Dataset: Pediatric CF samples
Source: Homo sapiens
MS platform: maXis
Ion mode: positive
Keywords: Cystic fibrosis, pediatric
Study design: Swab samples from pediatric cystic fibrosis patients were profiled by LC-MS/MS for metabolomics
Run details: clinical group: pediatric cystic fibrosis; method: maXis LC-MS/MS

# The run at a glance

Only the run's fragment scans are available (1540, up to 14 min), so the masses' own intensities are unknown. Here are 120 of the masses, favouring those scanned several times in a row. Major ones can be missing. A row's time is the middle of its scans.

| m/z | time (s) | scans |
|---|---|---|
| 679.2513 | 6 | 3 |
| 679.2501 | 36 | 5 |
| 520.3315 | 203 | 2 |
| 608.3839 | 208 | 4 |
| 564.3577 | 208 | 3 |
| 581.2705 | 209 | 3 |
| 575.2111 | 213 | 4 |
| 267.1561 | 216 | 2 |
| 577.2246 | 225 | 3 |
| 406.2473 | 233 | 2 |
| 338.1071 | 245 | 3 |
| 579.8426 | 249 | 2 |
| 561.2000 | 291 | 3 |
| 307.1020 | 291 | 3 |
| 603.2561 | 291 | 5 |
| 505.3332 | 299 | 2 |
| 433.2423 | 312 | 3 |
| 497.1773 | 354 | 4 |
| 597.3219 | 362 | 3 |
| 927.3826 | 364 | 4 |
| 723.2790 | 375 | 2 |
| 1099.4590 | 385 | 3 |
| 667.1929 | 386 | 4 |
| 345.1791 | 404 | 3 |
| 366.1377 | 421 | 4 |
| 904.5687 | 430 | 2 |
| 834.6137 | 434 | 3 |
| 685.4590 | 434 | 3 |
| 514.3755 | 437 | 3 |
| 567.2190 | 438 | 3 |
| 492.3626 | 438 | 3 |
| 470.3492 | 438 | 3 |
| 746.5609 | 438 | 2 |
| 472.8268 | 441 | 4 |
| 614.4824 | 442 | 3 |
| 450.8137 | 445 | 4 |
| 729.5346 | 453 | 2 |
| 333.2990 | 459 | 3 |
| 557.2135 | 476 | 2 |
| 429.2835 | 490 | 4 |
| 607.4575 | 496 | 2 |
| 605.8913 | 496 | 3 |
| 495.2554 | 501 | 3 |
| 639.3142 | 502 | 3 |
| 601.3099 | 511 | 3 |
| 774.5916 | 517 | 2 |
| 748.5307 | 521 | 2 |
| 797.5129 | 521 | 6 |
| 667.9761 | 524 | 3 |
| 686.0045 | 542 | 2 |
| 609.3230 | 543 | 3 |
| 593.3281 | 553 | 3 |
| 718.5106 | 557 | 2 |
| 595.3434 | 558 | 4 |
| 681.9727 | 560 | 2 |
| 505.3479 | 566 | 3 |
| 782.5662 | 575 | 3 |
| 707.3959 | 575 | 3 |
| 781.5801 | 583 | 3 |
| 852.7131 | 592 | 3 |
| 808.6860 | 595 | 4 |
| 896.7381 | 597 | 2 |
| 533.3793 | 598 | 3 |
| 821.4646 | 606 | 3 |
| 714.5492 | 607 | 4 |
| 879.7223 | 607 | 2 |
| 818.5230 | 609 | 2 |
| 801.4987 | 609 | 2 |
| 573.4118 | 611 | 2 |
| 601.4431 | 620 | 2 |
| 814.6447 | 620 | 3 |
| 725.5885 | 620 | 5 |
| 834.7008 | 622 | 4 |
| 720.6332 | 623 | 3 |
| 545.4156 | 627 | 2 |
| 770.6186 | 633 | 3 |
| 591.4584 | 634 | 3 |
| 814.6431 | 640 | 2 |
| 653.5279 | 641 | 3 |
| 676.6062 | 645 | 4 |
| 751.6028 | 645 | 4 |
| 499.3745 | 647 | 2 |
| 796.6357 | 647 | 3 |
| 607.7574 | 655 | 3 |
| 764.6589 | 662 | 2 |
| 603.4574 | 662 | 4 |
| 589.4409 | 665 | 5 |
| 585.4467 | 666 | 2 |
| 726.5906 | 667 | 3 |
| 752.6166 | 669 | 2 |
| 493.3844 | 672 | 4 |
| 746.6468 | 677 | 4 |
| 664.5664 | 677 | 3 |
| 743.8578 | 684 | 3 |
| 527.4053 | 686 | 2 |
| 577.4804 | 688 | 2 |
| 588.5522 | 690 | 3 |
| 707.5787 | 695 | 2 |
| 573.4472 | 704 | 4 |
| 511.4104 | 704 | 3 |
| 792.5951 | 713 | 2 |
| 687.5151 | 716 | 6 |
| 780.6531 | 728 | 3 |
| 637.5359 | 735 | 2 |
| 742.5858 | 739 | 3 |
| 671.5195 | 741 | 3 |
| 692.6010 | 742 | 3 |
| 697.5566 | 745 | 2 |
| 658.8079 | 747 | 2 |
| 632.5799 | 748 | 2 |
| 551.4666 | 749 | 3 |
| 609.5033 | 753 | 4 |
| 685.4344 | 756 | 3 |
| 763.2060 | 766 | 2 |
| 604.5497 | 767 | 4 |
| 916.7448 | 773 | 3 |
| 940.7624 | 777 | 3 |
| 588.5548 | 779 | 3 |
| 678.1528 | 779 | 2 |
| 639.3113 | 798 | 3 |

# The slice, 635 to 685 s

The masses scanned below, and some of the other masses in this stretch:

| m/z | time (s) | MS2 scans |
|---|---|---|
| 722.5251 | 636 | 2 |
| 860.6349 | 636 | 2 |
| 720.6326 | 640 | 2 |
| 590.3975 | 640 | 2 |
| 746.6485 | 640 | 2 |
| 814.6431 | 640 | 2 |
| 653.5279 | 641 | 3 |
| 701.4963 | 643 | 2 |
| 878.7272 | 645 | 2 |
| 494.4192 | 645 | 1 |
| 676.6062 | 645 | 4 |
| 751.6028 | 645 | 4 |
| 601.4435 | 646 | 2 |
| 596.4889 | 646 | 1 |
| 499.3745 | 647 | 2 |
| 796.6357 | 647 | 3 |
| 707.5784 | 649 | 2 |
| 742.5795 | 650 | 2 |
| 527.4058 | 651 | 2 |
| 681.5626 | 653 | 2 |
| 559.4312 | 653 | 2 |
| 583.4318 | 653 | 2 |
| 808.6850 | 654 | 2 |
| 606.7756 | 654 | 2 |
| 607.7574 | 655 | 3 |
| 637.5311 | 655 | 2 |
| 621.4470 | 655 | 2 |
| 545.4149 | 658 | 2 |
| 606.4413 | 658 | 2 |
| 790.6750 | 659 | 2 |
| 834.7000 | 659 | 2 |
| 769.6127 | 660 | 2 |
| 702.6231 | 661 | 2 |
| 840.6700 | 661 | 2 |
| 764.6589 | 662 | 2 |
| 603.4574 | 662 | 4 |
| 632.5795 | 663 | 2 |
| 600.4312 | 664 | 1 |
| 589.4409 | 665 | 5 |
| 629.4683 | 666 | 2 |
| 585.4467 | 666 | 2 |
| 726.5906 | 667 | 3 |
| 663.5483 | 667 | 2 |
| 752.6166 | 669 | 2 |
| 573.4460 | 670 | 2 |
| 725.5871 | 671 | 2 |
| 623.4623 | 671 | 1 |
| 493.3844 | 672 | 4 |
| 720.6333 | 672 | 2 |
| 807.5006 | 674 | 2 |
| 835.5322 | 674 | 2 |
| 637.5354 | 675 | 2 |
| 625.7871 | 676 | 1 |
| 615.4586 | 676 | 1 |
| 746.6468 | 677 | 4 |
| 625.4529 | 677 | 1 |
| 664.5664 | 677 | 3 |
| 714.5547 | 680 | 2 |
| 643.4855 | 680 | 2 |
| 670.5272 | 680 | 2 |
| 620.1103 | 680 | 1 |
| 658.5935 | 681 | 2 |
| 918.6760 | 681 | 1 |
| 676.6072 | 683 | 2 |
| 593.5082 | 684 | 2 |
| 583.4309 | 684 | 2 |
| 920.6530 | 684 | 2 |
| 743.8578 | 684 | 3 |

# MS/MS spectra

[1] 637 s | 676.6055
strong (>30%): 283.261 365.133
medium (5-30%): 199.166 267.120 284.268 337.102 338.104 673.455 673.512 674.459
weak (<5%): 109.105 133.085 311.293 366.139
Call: [M+NH4]+ of C39H78O7; a weak lead is CCCCCCCCCCCCCCCC(=O)OCCOCCOCCOCCOCCOCCCCCCCCCCCCC or something close to it.

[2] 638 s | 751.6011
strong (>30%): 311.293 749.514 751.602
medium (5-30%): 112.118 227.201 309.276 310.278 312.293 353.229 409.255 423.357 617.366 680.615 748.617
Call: Unassigned.

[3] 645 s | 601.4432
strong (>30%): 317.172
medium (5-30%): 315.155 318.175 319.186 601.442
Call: Tentative composition C37H61O6+. A better scan would help confirm this.

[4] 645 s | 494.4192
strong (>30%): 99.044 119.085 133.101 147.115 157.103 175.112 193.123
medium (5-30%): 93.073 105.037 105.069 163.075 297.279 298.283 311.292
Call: Tentative composition C30H56NO4+. A better scan would help confirm this. Estimated probability 0.74.
Peak assignments:
- 99.044: C5H7O2+
- 105.069: C8H9+
- 119.085: C9H11+
- 133.101: C10H13+
- 147.115: C11H15+
- 163.075: C10H11O2+
- 175.112: C12H15O+
- 297.279: C19H37O2+
Ranked candidates for C30H52O4 [M+NH4]+:
- 0.12 MOGROL, CC(CCC(O)C(C)(C)O)C1CCC2(C)C3CC=C4C(CCC(O)C4(C)C)C3(C)C(O)CC12C
- 0.88 other

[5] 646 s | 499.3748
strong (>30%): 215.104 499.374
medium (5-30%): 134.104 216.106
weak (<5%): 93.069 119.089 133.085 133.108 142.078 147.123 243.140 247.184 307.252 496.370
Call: Tentative composition C30H52NaO4+. A better scan would help confirm this. Estimated probability 0.85.
Peak assignments:
- 93.069: C7H9+
- 215.104: C12H16NaO2+
- 499.374: C30H52NaO4+ precursor
Ranked candidates for C30H52O4 [M+Na]+:
- 0.18 Panaxatriol, CC1(C)CCCC(C)(C2CCC3(C)C2C(O)CC2C4(C)CCC(O)C(C)(C)C4C(O)CC23C)O1
- 0.04 CC(C)(O)C1CCC(C)(C2CCC3(C)C2C(O)CC2C4(C)CCC(O)C(C)(C)C4CCC23C)O1
- 0.78 other

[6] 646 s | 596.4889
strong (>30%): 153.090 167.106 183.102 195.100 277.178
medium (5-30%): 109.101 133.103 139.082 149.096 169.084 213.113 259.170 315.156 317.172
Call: C35H66NO6+; most likely C35H62O6 as [M+NH4]+. No structure assigned. Estimated probability 0.89.
Peak assignments:
- 109.101: C8H13+
- 149.096: C10H13O+
- 153.090: C9H13O2+
- 167.106: C10H15O2+
- 183.102: C10H15O3+
- 195.100: C11H15O3+
- 213.113: C11H17O4+
- 259.170: C17H23O2+
- 277.178: C17H25O3+

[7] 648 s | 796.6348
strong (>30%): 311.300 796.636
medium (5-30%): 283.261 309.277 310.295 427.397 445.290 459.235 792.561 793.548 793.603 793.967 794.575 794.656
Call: No confident match or formula.

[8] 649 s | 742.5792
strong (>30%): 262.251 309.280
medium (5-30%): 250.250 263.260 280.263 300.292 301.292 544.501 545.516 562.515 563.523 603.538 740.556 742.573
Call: The ion is C42H80NO9+. A better scan would help confirm this.

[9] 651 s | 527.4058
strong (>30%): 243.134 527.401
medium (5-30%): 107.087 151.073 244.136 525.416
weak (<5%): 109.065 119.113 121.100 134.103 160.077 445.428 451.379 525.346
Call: Tentative composition C32H56NaO4+. Estimated probability 0.54.
Peak assignments:
- 151.073: C7H12NaO2+
- 243.134: C14H20NaO2+
- 527.401: C32H56NaO4+ precursor

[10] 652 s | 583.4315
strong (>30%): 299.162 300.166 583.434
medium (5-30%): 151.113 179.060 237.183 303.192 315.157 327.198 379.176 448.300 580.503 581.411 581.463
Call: Tentative composition C37H59O5+. A better scan would help confirm this. Estimated probability 0.80.
Peak assignments:
- 237.183: C15H25O2+
- 299.162: C19H23O3+
- 315.157: C19H23O4+
- 583.434: C37H59O5+ precursor

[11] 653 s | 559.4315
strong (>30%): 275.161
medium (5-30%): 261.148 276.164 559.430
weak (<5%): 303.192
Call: Tentative composition C33H60NaO5+. Estimated probability 0.77.
Peak assignments:
- 261.148: C16H21O3+
- 275.161: C15H24NaO3+
- 303.192: C17H28NaO3+
- 559.430: C33H60NaO5+ precursor

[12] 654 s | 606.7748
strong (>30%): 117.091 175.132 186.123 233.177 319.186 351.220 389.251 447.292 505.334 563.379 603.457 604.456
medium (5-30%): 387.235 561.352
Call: By mass alone: 117.091 C6H13O2+.

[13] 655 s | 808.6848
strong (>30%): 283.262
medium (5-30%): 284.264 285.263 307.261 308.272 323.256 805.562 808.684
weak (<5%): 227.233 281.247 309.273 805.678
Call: [M+NH4]+ of C45H90O10; a weak lead is CCCCCCCCCCCCCCCC(=O)OCCOCCOCCOCCOCCOCCOCCOCCOCCCCCCCCCCCCC or something close to it. Estimated probability 0.70.
Peak assignments:
- 283.262: C18H35O2+
- 307.261: C20H35O2+
- 323.256: C20H35O3+
- 808.684: C45H94NO10+ precursor

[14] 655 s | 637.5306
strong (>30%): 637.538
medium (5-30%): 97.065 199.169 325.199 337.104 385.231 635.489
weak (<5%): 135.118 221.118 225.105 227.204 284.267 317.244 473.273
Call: No confident match or formula.

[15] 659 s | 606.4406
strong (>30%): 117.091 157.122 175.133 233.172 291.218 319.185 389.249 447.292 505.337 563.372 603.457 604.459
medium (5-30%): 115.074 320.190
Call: By mass alone: 157.122 C9H17O2+, 117.091 C6H13O2+.

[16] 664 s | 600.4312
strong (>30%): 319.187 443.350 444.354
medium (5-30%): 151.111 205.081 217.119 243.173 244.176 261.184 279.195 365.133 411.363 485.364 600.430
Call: By mass alone: 151.111 C10H15O+.

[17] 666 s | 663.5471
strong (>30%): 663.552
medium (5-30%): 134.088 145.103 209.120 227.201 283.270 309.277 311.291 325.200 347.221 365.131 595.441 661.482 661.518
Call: Not annotated.

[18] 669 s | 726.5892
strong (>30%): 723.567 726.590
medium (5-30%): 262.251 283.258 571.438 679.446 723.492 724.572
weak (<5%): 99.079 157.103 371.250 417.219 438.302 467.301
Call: The ion is C42H80NO8+. A better scan would help confirm this.

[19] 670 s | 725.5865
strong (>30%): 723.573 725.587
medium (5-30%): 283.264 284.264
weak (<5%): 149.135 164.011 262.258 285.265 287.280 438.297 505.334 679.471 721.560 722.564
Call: Tentative composition C41H82NaO8+. This ion alone may not settle the call.

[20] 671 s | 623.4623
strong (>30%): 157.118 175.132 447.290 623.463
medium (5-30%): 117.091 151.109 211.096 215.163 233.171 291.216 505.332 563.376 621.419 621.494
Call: Tentative composition C38H64NaO5+. This ion alone may not settle the call.

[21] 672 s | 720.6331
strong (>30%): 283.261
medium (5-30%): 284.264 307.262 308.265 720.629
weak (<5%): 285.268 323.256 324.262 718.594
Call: [M+NH4]+ of C41H82O8; a weak lead is CCCCCCCCCCCCCCCC(=O)OCCOCCOCCOCCOCCOCCOCCCCCCCCCCCCC or something close to it. Estimated probability 0.62.
Peak assignments:
- 283.261: C18H35O2+
- 307.262: C20H35O2+
- 720.629: C41H86NO8+ precursor

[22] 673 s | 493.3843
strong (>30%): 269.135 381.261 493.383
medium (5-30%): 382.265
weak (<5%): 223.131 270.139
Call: C28H54NaO5+; most likely C28H54O5 as [M+Na]+. No structure assigned. Estimated probability 0.84.
Peak assignments:
- 269.135: C12H22NaO5+
- 381.261: C20H38NaO5+
- 493.383: C28H54NaO5+ precursor
Ranked candidates for C28H54O5 [M+Na]+:
- 0.21 2-ethylhexyl 6-[6-(2-ethylhexoxy)-6-oxohexoxy]hexanoate, CCCCC(CC)COC(=O)CCCCCOCCCCCC(=O)OCC(CC)CCCC
- 0.03 CCCCC(CC)COC(=O)CC(OCC(CC)CCCC)C(=O)OCC(CC)CCCC (in silico)
- 0.76 other

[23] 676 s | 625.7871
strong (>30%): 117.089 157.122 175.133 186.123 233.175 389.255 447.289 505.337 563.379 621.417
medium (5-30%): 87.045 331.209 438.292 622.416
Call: By mass alone: 157.122 C9H17O2+.

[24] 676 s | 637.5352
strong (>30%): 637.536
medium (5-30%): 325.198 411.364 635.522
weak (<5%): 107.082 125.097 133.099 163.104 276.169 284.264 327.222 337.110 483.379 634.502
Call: Tentative composition C39H73O6+. A better scan would help confirm this.

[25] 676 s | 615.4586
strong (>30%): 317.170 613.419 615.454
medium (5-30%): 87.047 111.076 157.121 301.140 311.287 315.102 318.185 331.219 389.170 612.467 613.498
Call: Tentative composition C36H64NaO6+. A better scan would help confirm this.

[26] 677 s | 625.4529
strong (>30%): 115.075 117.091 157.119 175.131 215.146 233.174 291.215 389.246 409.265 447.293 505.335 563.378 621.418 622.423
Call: By mass alone: 117.091 C6H13O2+, 115.075 C6H11O2+.

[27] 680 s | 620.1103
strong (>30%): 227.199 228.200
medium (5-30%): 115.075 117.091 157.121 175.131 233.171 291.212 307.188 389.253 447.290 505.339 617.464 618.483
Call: By mass alone: 117.091 C6H13O2+, 115.075 C6H11O2+.

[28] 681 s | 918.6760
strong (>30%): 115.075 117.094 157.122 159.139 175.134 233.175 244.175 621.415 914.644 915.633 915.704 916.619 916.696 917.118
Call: By mass alone: 157.122 C9H17O2+, 115.075 C6H11O2+.

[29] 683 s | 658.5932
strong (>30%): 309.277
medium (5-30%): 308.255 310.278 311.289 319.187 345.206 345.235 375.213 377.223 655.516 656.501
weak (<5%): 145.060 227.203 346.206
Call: Candidate ion formulas, none certain: C39H80NO6+, score 0.09.

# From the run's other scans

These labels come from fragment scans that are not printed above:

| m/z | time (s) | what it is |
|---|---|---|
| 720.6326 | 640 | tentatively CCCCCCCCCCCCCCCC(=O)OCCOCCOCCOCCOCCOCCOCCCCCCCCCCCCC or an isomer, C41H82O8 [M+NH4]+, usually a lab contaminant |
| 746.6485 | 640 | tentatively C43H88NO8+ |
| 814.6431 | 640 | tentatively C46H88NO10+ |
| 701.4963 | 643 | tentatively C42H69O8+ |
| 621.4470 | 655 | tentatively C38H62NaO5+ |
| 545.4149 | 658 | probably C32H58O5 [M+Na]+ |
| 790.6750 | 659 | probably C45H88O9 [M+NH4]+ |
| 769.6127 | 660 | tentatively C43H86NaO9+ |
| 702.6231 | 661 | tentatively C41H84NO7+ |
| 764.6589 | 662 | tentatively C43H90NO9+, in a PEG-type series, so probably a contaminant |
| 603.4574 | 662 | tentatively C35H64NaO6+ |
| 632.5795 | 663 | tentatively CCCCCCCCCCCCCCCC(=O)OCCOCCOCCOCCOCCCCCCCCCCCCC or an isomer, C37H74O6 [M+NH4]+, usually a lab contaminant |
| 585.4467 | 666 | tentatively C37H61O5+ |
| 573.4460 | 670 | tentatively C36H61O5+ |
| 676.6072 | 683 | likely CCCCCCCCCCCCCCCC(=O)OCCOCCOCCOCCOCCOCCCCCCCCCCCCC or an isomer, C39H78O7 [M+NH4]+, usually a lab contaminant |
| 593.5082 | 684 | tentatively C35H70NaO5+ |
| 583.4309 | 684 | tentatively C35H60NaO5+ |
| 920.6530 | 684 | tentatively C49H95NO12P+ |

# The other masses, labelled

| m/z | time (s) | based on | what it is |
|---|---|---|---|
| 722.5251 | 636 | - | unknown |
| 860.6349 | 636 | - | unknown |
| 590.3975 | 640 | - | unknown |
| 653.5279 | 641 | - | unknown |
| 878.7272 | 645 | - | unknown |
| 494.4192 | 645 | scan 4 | tentatively C30H56NO4+ |
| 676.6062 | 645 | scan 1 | tentatively CCCCCCCCCCCCCCCC(=O)OCCOCCOCCOCCOCCOCCCCCCCCCCCCC or an isomer, C39H78O7 [M+NH4]+, usually a lab contaminant |
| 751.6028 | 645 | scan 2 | unknown |
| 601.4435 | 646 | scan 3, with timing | tentatively C37H61O6+, though it may just be [M+Na]+ of the molecule that gives 596.4889 (C35H62O6) |
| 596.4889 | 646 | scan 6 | probably C35H62O6 [M+NH4]+ |
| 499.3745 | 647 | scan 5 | tentatively C30H52NaO4+ |
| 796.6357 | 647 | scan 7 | unknown |
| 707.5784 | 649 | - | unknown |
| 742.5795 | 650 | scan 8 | probably C42H80NO9+ |
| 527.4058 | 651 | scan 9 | tentatively C32H56NaO4+ |
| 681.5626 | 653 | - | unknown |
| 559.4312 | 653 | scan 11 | tentatively C33H60NaO5+ |
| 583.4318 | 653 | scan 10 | tentatively C37H59O5+ |
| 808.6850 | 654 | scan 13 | tentatively CCCCCCCCCCCCCCCC(=O)OCCOCCOCCOCCOCCOCCOCCOCCOCCCCCCCCCCCCC or an isomer, C45H90O10 [M+NH4]+, usually a lab contaminant |
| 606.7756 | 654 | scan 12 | unknown |
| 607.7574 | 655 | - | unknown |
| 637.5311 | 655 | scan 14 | unknown |
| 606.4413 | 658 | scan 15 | unknown |
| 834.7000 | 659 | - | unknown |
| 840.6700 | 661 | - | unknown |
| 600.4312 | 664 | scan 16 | unknown |
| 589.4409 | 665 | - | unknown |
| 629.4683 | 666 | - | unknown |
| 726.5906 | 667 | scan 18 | probably C42H80NO8+ |
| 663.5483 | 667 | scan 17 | unknown |
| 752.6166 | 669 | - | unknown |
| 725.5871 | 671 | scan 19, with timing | probably [M+Na]+ of the molecule that gives 720.6333 (C41H82O8), usually a lab contaminant |
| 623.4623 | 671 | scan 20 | tentatively C38H64NaO5+ |
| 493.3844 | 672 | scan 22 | probably C28H54O5 [M+Na]+ |
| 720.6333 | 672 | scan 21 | tentatively CCCCCCCCCCCCCCCC(=O)OCCOCCOCCOCCOCCOCCOCCCCCCCCCCCCC or an isomer, C41H82O8 [M+NH4]+, usually a lab contaminant |
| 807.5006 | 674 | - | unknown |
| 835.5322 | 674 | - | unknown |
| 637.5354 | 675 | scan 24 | tentatively C39H73O6+ |
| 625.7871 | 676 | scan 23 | unknown |
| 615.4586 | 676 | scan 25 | tentatively C36H64NaO6+ |
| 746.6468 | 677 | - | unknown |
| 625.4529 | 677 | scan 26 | unknown |
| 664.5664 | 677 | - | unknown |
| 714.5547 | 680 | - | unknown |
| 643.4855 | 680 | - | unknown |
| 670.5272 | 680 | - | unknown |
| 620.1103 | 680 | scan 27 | unknown |
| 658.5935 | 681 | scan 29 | unknown |
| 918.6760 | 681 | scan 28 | unknown |
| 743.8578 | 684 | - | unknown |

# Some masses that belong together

- At 672 s, 2 masses probably come from one molecule, tentatively CCCCCCCCCCCCCCCC(=O)OCCOCCOCCOCCOCCOCCOCCCCCCCCCCCCC or an isomer (C41H82O8), usually a lab contaminant: 720.6333 [M+NH4]+ and 725.5871 [M+Na]+.